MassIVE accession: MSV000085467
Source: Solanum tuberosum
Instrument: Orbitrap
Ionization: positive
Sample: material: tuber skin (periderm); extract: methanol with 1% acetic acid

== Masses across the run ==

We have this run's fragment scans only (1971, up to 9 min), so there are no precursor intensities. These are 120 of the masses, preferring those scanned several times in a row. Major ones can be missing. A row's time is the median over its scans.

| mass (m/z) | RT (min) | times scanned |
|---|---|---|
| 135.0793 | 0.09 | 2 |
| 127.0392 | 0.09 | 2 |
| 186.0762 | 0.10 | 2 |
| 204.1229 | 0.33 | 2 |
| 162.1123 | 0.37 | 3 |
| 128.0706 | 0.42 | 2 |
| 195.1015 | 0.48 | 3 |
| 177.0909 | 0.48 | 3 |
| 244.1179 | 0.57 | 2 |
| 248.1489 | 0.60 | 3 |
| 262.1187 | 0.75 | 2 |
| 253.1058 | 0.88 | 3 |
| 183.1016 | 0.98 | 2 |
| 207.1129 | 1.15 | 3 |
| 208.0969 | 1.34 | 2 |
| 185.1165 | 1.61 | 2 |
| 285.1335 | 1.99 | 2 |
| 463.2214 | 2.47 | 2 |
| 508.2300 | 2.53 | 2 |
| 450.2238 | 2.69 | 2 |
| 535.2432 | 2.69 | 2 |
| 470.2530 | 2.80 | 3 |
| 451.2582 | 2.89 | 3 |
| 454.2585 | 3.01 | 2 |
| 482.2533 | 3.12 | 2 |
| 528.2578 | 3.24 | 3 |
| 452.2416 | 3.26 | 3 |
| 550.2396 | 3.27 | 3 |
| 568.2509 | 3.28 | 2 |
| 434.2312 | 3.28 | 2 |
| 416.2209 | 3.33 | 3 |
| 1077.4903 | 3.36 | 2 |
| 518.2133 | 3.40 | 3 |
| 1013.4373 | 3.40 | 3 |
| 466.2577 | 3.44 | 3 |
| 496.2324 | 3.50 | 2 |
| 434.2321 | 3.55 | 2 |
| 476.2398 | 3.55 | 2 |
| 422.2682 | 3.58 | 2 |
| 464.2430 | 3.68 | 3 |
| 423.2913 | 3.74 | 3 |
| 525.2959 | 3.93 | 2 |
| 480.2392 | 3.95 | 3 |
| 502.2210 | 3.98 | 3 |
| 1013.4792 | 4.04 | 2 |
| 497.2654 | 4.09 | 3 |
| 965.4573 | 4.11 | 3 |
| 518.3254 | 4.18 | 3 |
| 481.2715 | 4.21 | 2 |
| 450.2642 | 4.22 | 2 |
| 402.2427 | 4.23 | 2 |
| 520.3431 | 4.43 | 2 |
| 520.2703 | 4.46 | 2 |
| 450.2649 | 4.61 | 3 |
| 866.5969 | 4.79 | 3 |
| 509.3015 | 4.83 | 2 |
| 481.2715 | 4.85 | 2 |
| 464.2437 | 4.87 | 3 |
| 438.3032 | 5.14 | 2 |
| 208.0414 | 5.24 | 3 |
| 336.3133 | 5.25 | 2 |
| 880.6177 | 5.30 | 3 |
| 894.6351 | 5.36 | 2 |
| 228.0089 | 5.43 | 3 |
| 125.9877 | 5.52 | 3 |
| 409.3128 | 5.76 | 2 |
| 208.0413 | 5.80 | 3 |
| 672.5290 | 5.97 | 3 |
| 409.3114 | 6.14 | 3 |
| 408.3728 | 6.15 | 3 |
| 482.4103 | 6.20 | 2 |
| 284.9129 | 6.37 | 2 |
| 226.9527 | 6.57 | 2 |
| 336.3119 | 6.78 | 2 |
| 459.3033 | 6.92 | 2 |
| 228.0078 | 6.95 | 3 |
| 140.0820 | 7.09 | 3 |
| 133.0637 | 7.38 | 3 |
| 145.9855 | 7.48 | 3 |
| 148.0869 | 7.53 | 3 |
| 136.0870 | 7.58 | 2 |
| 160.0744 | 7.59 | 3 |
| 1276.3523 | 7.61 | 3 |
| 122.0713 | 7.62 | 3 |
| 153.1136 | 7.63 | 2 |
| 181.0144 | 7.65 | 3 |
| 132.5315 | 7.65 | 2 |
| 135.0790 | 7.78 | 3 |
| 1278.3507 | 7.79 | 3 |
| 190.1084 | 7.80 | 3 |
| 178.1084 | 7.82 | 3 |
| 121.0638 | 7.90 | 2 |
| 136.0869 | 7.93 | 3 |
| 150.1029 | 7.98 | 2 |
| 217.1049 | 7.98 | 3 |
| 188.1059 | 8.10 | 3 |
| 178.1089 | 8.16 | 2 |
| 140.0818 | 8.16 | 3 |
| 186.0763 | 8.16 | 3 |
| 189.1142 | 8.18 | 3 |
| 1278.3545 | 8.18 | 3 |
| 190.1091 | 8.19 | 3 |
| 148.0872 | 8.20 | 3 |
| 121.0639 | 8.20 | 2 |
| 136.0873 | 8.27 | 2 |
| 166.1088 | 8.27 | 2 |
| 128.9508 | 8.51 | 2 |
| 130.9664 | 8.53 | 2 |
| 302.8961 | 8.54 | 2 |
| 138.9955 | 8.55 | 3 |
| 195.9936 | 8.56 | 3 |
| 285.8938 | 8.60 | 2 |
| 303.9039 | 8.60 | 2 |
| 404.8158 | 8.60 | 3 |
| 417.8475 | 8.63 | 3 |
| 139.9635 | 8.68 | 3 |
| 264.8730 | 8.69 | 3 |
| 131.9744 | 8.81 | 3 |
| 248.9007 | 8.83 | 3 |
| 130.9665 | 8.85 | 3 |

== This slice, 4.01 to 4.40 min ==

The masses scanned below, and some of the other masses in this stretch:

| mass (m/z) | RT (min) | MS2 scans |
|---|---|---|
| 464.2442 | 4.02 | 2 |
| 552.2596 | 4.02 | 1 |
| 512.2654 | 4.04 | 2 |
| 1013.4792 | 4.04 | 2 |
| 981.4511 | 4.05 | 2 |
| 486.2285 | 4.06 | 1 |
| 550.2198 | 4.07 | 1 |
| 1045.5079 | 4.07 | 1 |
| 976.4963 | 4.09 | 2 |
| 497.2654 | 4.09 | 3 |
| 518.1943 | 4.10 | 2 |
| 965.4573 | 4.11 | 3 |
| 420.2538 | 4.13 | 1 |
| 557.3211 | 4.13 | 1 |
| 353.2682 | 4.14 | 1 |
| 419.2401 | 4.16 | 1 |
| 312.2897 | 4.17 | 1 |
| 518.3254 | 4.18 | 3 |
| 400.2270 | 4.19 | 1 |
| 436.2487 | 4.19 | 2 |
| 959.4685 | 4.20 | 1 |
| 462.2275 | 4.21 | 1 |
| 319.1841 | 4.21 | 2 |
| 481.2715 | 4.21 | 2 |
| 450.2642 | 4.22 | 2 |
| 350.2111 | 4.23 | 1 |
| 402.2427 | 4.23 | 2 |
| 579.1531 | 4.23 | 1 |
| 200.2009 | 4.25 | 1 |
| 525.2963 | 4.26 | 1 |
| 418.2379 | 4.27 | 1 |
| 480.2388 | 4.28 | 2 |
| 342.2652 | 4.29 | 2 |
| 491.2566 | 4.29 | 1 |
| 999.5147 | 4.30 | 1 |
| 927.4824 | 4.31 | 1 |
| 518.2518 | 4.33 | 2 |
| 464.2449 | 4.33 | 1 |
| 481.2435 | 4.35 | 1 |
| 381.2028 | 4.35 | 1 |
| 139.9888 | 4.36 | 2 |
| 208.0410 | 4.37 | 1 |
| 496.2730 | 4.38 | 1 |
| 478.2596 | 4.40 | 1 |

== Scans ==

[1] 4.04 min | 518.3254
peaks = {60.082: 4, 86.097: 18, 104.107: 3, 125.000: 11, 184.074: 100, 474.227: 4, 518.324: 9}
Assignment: [M+H]+ of LPC 18:3, C26H48NO7P (rule-based lipid annotation).

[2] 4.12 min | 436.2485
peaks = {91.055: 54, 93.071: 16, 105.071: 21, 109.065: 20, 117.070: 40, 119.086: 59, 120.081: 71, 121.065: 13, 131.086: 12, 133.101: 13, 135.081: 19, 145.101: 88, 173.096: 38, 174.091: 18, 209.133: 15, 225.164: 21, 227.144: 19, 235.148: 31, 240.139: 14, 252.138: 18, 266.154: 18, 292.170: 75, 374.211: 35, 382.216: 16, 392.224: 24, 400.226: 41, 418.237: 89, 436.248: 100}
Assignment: Best ion formula, uncertain: C27H34NO4+. Confidence 0.85.

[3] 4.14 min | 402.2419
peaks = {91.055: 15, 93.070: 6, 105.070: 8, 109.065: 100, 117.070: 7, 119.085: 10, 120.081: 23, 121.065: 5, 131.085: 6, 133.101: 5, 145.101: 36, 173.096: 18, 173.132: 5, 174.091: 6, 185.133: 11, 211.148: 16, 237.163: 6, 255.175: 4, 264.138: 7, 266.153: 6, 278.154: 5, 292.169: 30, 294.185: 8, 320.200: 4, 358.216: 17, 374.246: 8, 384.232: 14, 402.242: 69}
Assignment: The ion is C27H32NO2+. Confidence 0.94.

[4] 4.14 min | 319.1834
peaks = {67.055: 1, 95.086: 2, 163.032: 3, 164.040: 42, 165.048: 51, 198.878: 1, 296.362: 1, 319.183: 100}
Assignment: Tentative formulas, best first: C18H27N2OS+ 0.24.

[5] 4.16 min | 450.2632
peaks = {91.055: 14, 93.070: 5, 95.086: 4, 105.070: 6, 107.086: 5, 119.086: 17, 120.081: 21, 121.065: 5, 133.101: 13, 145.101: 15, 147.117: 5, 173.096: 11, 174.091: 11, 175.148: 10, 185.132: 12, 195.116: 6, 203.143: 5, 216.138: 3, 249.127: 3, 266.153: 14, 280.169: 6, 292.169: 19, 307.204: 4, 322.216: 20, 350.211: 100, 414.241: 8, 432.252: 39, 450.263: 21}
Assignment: [M+H]+ of C28H35NO4; a weak lead is 7-deoxy-cytochalasin z7, CC1=CC2C=CCC(C)C(O)C(C)C=CC(=O)OC23C(=O)NC(Cc2ccccc2)C3C1C or something close to it. Confidence 0.50.
Chance of each structure for C28H35NO4 [M+H]+: 7-deoxy-cytochalasin z7, CC1=CC2C=CCC(C)C(O)C(C)C=CC(=O)OC23C(=O)NC(Cc2ccccc2)C3C1C, p=18%; something else, p=82%

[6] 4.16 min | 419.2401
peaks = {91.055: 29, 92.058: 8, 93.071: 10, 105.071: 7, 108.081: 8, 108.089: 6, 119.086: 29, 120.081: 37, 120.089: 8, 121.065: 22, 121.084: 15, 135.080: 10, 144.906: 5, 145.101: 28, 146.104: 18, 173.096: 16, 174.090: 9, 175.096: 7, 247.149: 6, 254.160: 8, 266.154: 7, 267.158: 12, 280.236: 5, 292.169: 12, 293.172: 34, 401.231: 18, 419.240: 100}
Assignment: Best ion formula, uncertain: C27H32NO3+. The selected precursor is its M+1 isotope peak. Confidence 0.68.

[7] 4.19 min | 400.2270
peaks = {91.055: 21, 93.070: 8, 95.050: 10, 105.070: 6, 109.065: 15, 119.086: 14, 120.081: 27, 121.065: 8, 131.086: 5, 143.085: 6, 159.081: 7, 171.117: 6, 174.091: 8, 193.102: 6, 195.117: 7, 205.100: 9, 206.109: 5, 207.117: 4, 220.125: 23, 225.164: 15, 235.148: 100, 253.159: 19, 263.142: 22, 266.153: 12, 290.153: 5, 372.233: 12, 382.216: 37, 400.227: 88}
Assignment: The ion is C27H30NO2+. Confidence 0.96.

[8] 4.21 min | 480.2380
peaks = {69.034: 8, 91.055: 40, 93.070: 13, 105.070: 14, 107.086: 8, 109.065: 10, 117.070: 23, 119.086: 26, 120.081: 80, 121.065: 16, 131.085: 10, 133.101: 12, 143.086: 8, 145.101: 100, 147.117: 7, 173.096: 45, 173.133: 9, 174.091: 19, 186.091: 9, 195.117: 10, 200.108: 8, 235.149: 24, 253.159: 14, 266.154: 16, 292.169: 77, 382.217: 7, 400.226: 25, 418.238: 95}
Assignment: Likely formula C28H33NO6 ([M+H]+, ion C28H34NO6+). Confidence 0.92. Likely class: Isoindoles and derivatives.
Chance of each structure for C28H33NO6 [M+H]+: CC1=CC2C=CCC(C)C(=O)C(C)(O)C=COC(=O)OC23C(=O)NC(Cc2ccccc2)C3C1C (in silico), p=6%; C=C1C(C)C2C(Cc3ccccc3)NC(=O)C23OC(=O)OCC=C(C)C(=O)C(C)CC=CC3C1O (in silico), p=4%; something else, p=90%

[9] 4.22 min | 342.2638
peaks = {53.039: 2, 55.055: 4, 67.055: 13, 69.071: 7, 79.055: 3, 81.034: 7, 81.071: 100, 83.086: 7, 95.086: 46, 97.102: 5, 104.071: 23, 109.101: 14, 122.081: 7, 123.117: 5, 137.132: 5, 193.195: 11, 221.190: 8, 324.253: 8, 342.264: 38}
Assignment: The ion is C19H36NO4+. Confidence 1.00.

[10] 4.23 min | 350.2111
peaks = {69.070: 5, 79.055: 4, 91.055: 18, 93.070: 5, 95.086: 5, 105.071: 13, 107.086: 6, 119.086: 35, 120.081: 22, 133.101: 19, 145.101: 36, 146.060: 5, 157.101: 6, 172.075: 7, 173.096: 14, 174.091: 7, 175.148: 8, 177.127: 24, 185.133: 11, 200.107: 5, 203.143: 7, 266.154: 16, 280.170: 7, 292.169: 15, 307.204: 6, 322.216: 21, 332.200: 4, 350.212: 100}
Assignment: The ion is C23H28NO2+. Confidence 0.99.

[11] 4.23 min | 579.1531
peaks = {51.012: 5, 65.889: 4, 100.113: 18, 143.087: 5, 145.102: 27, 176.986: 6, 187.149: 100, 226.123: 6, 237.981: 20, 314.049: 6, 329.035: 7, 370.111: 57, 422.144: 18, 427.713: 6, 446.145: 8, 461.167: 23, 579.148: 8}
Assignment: By mass alone: 145.102 C11H13+, 143.087 C11H11+, 100.113 C6H14N+.

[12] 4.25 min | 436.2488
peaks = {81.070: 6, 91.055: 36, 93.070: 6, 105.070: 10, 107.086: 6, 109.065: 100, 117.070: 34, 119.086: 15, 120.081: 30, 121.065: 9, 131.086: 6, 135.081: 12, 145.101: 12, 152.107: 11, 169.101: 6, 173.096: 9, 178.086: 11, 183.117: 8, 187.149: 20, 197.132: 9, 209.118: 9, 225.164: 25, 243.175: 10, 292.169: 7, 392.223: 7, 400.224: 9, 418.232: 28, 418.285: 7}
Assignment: Best ion formula, uncertain: C27H34NO4+. Confidence 0.58.

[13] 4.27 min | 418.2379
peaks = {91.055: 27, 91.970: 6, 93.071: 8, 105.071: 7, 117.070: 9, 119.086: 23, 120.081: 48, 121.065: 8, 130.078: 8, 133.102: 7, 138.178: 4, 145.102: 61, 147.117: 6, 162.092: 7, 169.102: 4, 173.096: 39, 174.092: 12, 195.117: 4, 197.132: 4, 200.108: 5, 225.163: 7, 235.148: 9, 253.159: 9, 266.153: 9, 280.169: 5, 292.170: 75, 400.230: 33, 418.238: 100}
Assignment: The ion is C27H32NO3+. Confidence 0.98.

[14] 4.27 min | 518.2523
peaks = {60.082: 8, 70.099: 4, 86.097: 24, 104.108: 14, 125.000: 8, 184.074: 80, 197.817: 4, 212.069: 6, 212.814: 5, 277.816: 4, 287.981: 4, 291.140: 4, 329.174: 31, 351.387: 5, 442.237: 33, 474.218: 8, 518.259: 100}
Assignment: By mass alone: 104.108 C5H14NO+, 86.097 C5H12N+, 60.082 C3H10N+. Commonly read as 104.108 (choline), though other structures fit.

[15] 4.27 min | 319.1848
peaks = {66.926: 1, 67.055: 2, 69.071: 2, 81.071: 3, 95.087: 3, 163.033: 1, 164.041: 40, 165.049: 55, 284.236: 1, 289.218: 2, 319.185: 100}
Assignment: Tentative formulas, best first: C18H27N2OS+ 0.21. By mass alone: 95.087 C7H11+.

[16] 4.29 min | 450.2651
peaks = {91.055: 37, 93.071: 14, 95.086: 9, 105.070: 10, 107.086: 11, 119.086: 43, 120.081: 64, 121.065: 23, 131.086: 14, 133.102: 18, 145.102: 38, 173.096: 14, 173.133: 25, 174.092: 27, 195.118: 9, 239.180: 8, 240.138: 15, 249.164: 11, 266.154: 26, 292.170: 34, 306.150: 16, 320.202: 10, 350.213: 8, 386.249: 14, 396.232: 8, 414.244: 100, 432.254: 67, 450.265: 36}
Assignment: Likely formula C28H35NO4 ([M+H]+, ion C28H36NO4+). Confidence 0.70.

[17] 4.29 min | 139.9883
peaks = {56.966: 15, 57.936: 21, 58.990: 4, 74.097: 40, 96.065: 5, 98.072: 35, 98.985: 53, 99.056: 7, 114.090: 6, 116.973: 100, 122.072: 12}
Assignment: Reads as inorganic or metal-containing ion. This scan alone may not settle the call. Confidence 0.74.

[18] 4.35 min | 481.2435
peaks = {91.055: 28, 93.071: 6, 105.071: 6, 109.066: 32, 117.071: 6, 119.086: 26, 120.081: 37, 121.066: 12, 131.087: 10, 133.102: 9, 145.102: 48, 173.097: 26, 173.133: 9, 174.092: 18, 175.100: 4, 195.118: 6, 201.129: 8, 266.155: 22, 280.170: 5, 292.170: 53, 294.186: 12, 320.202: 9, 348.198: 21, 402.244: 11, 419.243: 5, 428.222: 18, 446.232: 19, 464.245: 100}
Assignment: Best ion formula, uncertain: C28H34NO6+. The selected precursor is its M+1 isotope peak. Confidence 0.57.

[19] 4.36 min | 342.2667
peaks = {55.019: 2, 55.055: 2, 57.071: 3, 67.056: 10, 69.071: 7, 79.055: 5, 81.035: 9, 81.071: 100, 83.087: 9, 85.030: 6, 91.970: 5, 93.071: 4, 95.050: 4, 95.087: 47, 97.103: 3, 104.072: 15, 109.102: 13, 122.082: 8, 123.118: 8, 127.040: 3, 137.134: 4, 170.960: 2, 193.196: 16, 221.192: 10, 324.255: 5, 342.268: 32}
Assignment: The ion is C19H36NO4+.

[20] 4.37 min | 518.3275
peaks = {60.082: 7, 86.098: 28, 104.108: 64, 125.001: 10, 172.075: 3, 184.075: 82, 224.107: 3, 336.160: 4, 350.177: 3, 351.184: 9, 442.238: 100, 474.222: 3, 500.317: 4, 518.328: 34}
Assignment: The ion is C26H49NO7P+. Confidence 1.00.

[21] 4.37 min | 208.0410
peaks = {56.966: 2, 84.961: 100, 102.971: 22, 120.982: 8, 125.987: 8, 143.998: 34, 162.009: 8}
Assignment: Reads as inorganic or metal-containing ion. Confidence 0.80.

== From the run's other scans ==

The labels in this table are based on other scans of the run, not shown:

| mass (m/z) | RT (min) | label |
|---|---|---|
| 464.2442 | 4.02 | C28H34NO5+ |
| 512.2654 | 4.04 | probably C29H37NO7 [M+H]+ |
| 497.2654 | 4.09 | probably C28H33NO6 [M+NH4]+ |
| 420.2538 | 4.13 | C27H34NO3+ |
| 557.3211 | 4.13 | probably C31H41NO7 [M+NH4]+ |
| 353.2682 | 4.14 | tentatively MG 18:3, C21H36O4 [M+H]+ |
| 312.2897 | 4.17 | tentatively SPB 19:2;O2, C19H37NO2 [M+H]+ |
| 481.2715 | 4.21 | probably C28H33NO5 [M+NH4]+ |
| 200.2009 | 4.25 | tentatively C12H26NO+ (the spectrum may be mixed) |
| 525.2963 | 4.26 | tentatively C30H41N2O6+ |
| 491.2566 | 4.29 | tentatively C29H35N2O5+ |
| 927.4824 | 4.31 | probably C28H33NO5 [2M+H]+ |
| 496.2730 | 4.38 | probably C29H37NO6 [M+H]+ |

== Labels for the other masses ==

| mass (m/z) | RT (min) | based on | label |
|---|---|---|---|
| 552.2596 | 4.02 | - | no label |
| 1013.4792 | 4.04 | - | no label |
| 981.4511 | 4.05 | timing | probably [2M+Na]+ of the molecule that gives 497.2654 (C28H33NO6) |
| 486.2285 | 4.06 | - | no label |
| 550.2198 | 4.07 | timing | probably [M+K]+ of the molecule that gives 512.2654 (C29H37NO7) |
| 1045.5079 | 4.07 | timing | probably [2M+Na]+ of the molecule that gives 512.2654 (C29H37NO7) |
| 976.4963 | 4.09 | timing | probably [2M+NH4]+ of the molecule that gives 497.2654 (C28H33NO6) |
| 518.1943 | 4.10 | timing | probably [M+K]+ of the molecule that gives 497.2654 (C28H33NO6) |
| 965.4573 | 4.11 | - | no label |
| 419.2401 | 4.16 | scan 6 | perhaps an isotope peak of C27H32NO3+ |
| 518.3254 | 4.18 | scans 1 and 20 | LPC 18:3, C26H48NO7P [M+H]+ |
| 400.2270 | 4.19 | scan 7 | C27H30NO2+ |
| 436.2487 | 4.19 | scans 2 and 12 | tentatively C27H34NO4+ |
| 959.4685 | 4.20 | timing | probably [2M+H]+ of the molecule that gives 480.2388 (C28H33NO6) |
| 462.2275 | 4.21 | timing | probably [M+H-H2O]+ of the molecule that gives 480.2388 (C28H33NO6) |
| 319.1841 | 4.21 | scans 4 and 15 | no label |
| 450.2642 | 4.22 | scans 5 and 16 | tentatively 7-deoxy-cytochalasin z7 or an isomer, C28H35NO4 [M+H]+ |
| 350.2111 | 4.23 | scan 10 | C23H28NO2+ |
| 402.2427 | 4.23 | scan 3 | C27H32NO2+ |
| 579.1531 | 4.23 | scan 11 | no label |
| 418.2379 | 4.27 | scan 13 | C27H32NO3+ |
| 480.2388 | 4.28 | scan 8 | probably C28H33NO6 [M+H]+ |
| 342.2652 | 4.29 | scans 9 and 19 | C19H36NO4+ |
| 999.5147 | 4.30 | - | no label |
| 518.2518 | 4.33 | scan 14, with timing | probably [M+Na]+ of the molecule that gives 496.2730 (C29H37NO6) |
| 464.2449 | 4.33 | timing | probably [M+H]+ of the molecule that gives 927.4824 (C28H33NO5) |
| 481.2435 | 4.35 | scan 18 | perhaps an isotope peak of C28H34NO6+ |
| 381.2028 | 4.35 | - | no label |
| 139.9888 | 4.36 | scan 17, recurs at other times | probably an inorganic or metal-containing ion (perhaps background, or a peak's tail) |
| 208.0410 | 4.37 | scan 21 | probably an inorganic or metal-containing ion |
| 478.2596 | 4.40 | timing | probably [M+H-H2O]+ of the molecule that gives 496.2730 (C29H37NO6) |

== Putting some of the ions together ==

- At 4.04 min, 3 masses probably come from one molecule, C29H37NO7: 512.2654 [M+H]+, 550.2198 [M+K]+ and 1045.5079 [2M+Na]+.
- At 4.09 min, 4 masses probably come from one molecule, C28H33NO6: 497.2654 [M+NH4]+, 518.1943 [M+K]+, 981.4511 [2M+Na]+ and 976.4963 [2M+NH4]+.
- At 4.28 min, 3 masses probably come from one molecule, C28H33NO6: 480.2388 [M+H]+, 462.2275 [M+H-H2O]+ and 959.4685 [2M+H]+.
- At 4.31 min, 2 masses probably come from one molecule, C28H33NO5: 927.4824 [2M+H]+ and 464.2449 [M+H]+.
- At 4.38 min, 3 masses probably come from one molecule, C29H37NO6: 496.2730 [M+H]+, 518.2518 [M+Na]+ and 478.2596 [M+H-H2O]+.